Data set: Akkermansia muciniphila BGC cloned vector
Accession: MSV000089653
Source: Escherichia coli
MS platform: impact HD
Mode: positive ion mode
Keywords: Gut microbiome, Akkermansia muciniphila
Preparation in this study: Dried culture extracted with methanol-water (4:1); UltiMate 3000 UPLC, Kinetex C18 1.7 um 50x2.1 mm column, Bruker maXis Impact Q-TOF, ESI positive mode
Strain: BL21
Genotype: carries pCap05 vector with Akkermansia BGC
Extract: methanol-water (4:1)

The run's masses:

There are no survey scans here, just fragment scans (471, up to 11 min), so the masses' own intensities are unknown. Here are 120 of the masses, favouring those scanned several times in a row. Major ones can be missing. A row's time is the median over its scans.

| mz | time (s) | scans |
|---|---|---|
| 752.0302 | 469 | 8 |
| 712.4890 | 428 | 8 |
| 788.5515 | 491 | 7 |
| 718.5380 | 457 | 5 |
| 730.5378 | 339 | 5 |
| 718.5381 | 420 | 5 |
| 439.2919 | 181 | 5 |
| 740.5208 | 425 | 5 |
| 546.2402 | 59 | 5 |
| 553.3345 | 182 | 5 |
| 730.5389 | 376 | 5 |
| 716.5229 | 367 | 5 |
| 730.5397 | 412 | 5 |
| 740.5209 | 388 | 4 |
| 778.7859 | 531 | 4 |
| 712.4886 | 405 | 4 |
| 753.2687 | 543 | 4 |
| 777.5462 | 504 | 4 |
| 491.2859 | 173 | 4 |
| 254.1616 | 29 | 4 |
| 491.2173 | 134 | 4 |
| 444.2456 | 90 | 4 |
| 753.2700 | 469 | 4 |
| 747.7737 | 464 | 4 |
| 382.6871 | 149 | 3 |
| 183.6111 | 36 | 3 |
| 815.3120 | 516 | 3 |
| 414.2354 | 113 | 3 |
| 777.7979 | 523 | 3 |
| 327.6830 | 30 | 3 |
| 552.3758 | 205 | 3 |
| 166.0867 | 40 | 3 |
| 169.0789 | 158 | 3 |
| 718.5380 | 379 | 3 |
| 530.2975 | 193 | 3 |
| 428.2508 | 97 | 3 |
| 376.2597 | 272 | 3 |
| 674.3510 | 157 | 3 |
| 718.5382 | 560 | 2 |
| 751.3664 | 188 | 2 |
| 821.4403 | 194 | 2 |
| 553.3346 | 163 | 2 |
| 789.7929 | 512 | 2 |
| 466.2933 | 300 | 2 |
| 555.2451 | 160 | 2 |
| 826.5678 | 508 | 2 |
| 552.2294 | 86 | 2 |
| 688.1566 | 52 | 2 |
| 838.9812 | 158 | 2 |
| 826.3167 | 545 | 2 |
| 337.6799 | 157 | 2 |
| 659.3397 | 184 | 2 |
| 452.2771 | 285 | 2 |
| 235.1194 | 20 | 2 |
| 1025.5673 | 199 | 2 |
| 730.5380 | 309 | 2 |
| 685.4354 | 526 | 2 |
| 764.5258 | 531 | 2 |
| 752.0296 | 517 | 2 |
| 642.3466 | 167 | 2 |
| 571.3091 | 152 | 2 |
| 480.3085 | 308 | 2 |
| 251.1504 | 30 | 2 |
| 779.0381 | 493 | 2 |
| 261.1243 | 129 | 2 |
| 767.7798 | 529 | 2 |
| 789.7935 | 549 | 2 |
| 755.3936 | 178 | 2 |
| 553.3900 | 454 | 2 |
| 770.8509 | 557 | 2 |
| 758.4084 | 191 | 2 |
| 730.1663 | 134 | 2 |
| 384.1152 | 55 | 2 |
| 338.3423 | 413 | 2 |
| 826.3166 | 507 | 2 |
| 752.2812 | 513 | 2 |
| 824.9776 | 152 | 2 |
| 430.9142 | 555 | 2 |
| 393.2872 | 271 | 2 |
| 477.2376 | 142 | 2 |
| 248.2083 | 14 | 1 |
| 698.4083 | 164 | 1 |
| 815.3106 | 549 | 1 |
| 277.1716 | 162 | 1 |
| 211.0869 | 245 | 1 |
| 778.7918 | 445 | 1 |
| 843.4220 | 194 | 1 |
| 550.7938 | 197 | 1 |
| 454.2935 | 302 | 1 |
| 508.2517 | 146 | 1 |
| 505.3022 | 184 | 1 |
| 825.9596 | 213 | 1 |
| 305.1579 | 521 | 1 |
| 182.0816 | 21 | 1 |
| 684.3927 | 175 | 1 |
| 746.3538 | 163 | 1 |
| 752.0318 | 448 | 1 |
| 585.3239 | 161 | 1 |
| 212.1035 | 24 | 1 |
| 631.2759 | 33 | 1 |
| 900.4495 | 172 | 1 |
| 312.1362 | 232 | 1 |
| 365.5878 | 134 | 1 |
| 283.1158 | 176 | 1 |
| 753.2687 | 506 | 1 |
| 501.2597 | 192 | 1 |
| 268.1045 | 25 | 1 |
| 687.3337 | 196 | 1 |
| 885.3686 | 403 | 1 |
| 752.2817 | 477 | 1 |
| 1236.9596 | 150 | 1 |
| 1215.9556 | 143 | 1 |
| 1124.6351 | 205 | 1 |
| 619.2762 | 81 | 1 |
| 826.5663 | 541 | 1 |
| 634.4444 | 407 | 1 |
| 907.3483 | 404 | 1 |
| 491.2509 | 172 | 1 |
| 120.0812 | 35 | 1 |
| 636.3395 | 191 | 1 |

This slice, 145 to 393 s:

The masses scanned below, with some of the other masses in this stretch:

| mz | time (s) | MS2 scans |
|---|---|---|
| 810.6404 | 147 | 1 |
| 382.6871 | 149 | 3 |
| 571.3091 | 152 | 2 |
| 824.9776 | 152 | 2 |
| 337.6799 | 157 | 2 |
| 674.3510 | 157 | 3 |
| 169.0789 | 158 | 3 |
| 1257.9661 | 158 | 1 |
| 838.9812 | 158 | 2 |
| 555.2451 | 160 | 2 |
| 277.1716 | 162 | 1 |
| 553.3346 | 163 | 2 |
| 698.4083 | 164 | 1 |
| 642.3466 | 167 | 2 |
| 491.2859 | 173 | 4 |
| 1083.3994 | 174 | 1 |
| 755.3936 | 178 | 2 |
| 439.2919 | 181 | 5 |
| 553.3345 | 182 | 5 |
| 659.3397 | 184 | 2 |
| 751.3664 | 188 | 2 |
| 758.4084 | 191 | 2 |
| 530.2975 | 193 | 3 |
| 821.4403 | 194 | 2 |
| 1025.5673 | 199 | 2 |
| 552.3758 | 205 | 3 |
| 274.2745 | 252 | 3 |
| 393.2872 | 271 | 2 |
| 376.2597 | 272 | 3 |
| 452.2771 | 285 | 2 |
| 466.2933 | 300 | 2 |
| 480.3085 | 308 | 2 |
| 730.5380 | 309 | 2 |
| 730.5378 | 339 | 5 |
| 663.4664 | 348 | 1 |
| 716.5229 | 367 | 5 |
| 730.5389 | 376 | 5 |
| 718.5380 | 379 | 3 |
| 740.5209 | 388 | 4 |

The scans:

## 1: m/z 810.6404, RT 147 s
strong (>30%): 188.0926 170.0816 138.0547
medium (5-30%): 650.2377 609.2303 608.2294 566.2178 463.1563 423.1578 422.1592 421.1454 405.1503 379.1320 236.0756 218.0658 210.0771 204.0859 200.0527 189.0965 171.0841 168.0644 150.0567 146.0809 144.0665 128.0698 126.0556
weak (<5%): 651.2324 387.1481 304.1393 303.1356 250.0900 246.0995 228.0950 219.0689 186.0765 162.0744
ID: Low-mass fragments fit 146.0809 C6H12NO3+, 144.0665 C6H10NO3+, 126.0556 C6H8NO2+.

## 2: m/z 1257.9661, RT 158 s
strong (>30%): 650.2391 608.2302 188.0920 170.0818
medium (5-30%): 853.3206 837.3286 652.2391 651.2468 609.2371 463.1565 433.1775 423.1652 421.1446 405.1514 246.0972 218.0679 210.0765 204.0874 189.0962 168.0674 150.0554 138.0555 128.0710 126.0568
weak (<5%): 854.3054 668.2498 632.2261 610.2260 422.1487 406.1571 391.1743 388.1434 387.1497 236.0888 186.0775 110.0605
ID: Low-mass fragments fit 138.0555 C7H8NO2+, 128.0710 C6H10NO2+.

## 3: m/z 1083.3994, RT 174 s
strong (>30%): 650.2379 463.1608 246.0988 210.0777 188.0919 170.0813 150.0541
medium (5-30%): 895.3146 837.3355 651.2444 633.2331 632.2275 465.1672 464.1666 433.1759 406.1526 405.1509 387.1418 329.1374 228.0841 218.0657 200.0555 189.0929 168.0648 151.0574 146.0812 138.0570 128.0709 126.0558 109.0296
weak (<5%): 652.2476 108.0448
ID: Low-mass fragments fit 146.0812 C6H12NO3+, 126.0558 C6H8NO2+, 109.0296 C6H5O2+.

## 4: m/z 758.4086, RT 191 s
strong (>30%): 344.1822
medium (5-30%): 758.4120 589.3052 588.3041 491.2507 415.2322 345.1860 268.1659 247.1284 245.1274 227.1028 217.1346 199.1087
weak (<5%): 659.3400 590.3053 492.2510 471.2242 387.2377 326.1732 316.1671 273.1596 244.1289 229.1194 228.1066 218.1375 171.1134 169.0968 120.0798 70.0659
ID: C37H56N7O10+; most likely C37H55N7O10 as [M+H]+. No structure assigned. Estimated probability 0.88. Class: Carboxylic acids and derivatives.
Structure candidates for C37H55N7O10 [M+H]+, most likely first:
  CC(NC(=O)C(N)C(C)C)C(=O)N1CCCC1C(=O)NC(Cc1ccccc1)C(=O)N1CCCC1C(=O)NC(CCC(=O)O)C(=O)NC(C(=O)O)C(C)C (in silico) (0.22)
  something else (0.78)
Assigned peaks:
  758.4120 precursor
  588.3041 C29H42N5O8+ (C8H14N2O2 lost)
  491.2507 C24H35N4O7+
  344.1822 C15H26N3O6+
  268.1659 C13H22N3O3+
  227.1028 C10H15N2O4+
  217.1346 C13H17N2O+
  199.1087 C9H15N2O3+

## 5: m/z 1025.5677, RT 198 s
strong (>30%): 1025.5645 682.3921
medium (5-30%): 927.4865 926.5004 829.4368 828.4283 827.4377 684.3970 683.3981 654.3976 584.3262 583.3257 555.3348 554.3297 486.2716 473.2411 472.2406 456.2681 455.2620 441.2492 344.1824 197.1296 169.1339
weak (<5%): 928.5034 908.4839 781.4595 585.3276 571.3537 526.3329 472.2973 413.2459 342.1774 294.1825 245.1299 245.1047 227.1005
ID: Best ion formula, uncertain: C50H77N10O13+. Estimated probability 0.52.
Assigned peaks:
  1025.5645 precursor
  927.4865 C45H67N8O13+ (C5H10N2 lost)
  926.5004 C45H68N9O12+ (C5H9NO lost)
  829.4368 C41H61N6O12+ (C9H16N4O lost)
  344.1824 C15H26N3O6+
  294.1825 C15H24N3O3+
  245.1299 C14H17N2O2+
  245.1047 C12H13N4O2+
  197.1296 C10H17N2O2+
  169.1339 C9H17N2O+

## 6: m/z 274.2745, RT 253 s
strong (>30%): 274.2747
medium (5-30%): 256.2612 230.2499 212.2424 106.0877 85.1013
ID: Composition C16H36NO2+; not identified further.

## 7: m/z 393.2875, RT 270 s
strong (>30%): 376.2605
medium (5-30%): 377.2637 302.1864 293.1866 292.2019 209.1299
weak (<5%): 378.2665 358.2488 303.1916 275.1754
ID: [M+NH4]+ of C21H33N3O3; best candidate, uncertain: CC(C)(C)C(=O)Nc1cc(NC(=O)C(C)(C)C)cc(NC(=O)C(C)(C)C)c1. Estimated probability 0.67. Class: Benzene and substituted derivatives.
Structure candidates for C21H33N3O3 [M+NH4]+, most likely first:
  CC(C)(C)C(=O)Nc1cc(NC(=O)C(C)(C)C)cc(NC(=O)C(C)(C)C)c1 (0.67)
  N-[3,5-bis(2-methylbutanoylamino)phenyl]-2-methylbutanamide, CCC(C)C(=O)Nc1cc(NC(=O)C(C)CC)cc(NC(=O)C(C)CC)c1 (0.05)
  something else (0.28)
Assigned peaks:
  376.2605 C21H34N3O3+ (NH3 lost)
  293.1866 C16H25N2O3+ (C5H12N2 lost)
  292.2019 C16H26N3O2+ (C5H11NO lost)
  209.1299 C11H17N2O2+ (C10H20N2O lost)

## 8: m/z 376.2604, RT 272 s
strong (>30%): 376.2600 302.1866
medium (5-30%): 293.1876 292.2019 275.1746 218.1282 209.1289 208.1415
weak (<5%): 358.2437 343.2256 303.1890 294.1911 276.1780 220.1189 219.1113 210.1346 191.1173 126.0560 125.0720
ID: Appears at about the same time as scan 7, and together they fit one molecule, C21H33N3O3, as [M+NH4]+ there and [M+H]+ here. [M+H]+ of C21H33N3O3, probably CC(C)(C)C(=O)Nc1cc(NC(=O)C(C)(C)C)cc(NC(=O)C(C)(C)C)c1. Estimated probability 0.71. Class: Benzene and substituted derivatives.
Structure candidates for C21H33N3O3 [M+H]+, most likely first:
  CC(C)(C)C(=O)Nc1cc(NC(=O)C(C)(C)C)cc(NC(=O)C(C)(C)C)c1 (0.71)
  something else (0.29)
Assigned peaks:
  376.2600 precursor
  302.1866 C17H24N3O2+ (C4H10O lost)
  293.1876 C16H25N2O3+ (C5H9N lost)
  292.2019 C16H26N3O2+ (C5H8O lost)
  209.1289 C11H17N2O2+ (C10H17NO lost)
  126.0560 C6H8NO2+
  125.0720 C6H9N2O+

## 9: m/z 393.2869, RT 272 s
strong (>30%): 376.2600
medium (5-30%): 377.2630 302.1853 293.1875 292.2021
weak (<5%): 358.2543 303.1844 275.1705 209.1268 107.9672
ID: Elutes with scan 8, and the two masses fit one molecule, C21H33N3O3, as [M+H]+ there and [M+NH4]+ here. [M+NH4]+ of C21H33N3O3; best candidate, uncertain: CC(C)(C)C(=O)Nc1cc(NC(=O)C(C)(C)C)cc(NC(=O)C(C)(C)C)c1. Estimated probability 0.67. Class: Benzene and substituted derivatives.
Structure candidates for C21H33N3O3 [M+NH4]+, most likely first:
  CC(C)(C)C(=O)Nc1cc(NC(=O)C(C)(C)C)cc(NC(=O)C(C)(C)C)c1 (0.67)
  N-[3,5-bis(2-methylbutanoylamino)phenyl]-2-methylbutanamide, CCC(C)C(=O)Nc1cc(NC(=O)C(C)CC)cc(NC(=O)C(C)CC)c1 (0.05)
  something else (0.28)
Assigned peaks:
  376.2600 C21H34N3O3+ (NH3 lost)
  293.1875 C16H25N2O3+ (C5H12N2 lost)
  292.2021 C16H26N3O2+ (C5H11NO lost)

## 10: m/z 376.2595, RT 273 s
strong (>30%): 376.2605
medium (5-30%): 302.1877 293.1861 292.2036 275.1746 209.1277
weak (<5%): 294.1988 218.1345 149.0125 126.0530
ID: Comes out with scan 7, and the two masses fit one molecule, C21H33N3O3, as [M+NH4]+ there and [M+H]+ here. [M+H]+ of C21H33N3O3; best candidate, uncertain: CC(C)(C)C(=O)Nc1cc(NC(=O)C(C)(C)C)cc(NC(=O)C(C)(C)C)c1. Estimated probability 0.68. Class: Benzene and substituted derivatives.
Structure candidates for C21H33N3O3 [M+H]+, most likely first:
  CC(C)(C)C(=O)Nc1cc(NC(=O)C(C)(C)C)cc(NC(=O)C(C)(C)C)c1 (0.68)
  something else (0.32)
Assigned peaks:
  376.2605 precursor
  302.1877 C17H24N3O2+ (C4H10O lost)
  293.1861 C16H25N2O3+ (C5H9N lost)
  292.2036 C16H26N3O2+ (C5H8O lost)

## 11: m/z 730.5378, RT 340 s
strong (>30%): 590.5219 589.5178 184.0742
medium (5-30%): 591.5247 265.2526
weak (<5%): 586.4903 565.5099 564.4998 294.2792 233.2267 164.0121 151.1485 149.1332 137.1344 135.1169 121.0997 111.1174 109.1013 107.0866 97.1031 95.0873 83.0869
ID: Composition C40H77NO8P+; not identified further.

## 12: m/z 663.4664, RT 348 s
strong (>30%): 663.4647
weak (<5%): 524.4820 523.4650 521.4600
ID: Best ion formula, uncertain: C33H68NaO11+. This ion alone may not settle the call.

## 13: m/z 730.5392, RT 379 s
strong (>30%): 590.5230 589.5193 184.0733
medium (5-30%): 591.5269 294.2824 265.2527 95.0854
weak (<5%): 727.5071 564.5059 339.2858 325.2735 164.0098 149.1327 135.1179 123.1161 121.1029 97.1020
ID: Composition C40H77NO8P+; not identified further. Estimated probability 0.97. Class: Glycerophospholipids. This scan alone may not settle the call.
Assigned peaks:
  589.5193 C38H69O4+ (C2H8NO4P lost)
  265.2527 C18H33O+
  184.0733 C5H15NO4P+
  95.0854 C7H11+

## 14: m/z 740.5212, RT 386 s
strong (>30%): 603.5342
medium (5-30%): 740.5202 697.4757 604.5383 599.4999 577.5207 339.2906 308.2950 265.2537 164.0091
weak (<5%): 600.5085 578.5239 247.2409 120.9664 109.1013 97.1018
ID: Likely the lipid PE 34:1 (C39H76NO8P, [M+Na]+). This ion alone may not settle the call. Estimated probability 0.89.
Assigned peaks:
  740.5202 precursor
  603.5342 C37H72NaO4+ (C2H4NO4P lost)
  339.2906 C21H39O3+
  265.2537 C18H33O+
  164.0091 C2H8NNaO4P+
  109.1013 C8H13+

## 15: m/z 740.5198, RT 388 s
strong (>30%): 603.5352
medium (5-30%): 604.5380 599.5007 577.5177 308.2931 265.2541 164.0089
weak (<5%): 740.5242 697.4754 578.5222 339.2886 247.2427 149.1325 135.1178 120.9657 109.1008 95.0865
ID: Likely the lipid PE 34:1 (C39H76NO8P, [M+Na]+). This ion alone may not settle the call. Estimated probability 0.90.
Assigned peaks:
  740.5242 precursor
  603.5352 C37H72NaO4+ (C2H4NO4P lost)
  599.5007 C37H68NaO4+ (C2H8NO4P lost)
  577.5177 C35H70NaO4+ (C4H6NO4P lost)
  339.2886 C19H40NaO3+
  308.2931 C18H39NNaO+
  265.2541 C18H33O+
  164.0089 C2H8NNaO4P+

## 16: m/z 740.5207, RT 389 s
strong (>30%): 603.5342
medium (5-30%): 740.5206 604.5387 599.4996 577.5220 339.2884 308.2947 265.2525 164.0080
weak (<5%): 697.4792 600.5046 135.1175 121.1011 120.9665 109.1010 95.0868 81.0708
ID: Likely the lipid PE 34:1 (C39H76NO8P, [M+Na]+). This ion alone may not settle the call. Estimated probability 0.89.
Assigned peaks:
  740.5206 precursor
  603.5342 C37H72NaO4+ (C2H4NO4P lost)
  577.5220 C37H69O4+ (C2H7NNaO4P lost)
  339.2884 C19H40NaO3+
  265.2525 C18H33O+
  164.0080 C2H8NNaO4P+

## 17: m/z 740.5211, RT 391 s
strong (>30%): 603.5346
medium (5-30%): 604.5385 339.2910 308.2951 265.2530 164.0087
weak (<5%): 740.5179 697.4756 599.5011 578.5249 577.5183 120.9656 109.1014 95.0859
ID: Tentatively the lipid PE 34:1 (C39H76NO8P, [M+Na]+). This scan alone may not settle the call. Estimated probability 0.65.
Assigned peaks:
  740.5179 precursor
  603.5346 C37H72NaO4+ (C2H4NO4P lost)
  339.2910 C21H39O3+
  265.2530 C18H33O+
  164.0087 C2H8NNaO4P+

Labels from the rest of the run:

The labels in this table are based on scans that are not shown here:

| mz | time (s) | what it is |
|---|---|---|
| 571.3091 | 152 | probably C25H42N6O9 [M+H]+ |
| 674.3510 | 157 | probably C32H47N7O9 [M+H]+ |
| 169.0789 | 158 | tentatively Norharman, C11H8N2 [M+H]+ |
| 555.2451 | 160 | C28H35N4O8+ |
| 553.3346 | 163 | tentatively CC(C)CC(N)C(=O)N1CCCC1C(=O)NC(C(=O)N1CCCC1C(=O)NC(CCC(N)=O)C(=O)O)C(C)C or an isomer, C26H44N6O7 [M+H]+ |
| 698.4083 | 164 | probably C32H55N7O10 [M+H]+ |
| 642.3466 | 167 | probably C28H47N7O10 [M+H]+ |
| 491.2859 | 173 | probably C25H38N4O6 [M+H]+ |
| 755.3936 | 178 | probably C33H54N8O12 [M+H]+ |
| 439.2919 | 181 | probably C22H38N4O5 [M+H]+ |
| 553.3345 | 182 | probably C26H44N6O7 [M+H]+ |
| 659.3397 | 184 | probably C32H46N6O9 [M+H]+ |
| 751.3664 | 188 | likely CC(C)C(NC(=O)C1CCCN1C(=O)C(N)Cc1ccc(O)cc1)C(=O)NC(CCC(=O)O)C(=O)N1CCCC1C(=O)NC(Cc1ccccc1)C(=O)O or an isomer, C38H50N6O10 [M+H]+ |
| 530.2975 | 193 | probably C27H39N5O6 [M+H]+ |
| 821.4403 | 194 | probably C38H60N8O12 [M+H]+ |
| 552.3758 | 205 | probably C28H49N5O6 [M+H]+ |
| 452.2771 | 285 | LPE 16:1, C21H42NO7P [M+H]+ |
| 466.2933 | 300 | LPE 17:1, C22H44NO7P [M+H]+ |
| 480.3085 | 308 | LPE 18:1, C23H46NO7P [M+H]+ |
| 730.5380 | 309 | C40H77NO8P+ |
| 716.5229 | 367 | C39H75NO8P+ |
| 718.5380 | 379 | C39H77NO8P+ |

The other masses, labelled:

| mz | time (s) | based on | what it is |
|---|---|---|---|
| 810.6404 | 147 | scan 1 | unknown |
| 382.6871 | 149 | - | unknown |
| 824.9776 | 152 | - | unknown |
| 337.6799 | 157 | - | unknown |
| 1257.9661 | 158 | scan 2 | unknown |
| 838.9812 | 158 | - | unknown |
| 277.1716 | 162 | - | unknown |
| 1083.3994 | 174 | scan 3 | unknown |
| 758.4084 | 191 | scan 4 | probably C37H55N7O10 [M+H]+ |
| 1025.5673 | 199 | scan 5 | tentatively C50H77N10O13+ |
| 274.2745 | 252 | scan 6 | probably C16H36NO2+ |
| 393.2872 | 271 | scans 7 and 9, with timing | probably [M+NH4]+ of the molecule that gives 376.2597 (C21H33N3O3), usually a lab contaminant |
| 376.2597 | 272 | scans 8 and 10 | likely CC(C)(C)C(=O)Nc1cc(NC(=O)C(C)(C)C)cc(NC(=O)C(C)(C)C)c1, C21H33N3O3 [M+H]+, usually a lab contaminant |
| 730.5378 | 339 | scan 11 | probably C40H77NO8P+ |
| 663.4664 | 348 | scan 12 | tentatively C33H68NaO11+ |
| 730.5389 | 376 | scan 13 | probably C40H77NO8P+ |
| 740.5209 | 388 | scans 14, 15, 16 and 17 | likely PE 34:1, C39H76NO8P [M+Na]+ |

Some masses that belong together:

- At 272 s, 2 masses probably come from one molecule, likely CC(C)(C)C(=O)Nc1cc(NC(=O)C(C)(C)C)cc(NC(=O)C(C)(C)C)c1 (C21H33N3O3), usually a lab contaminant: 376.2597 [M+H]+ and 393.2872 [M+NH4]+.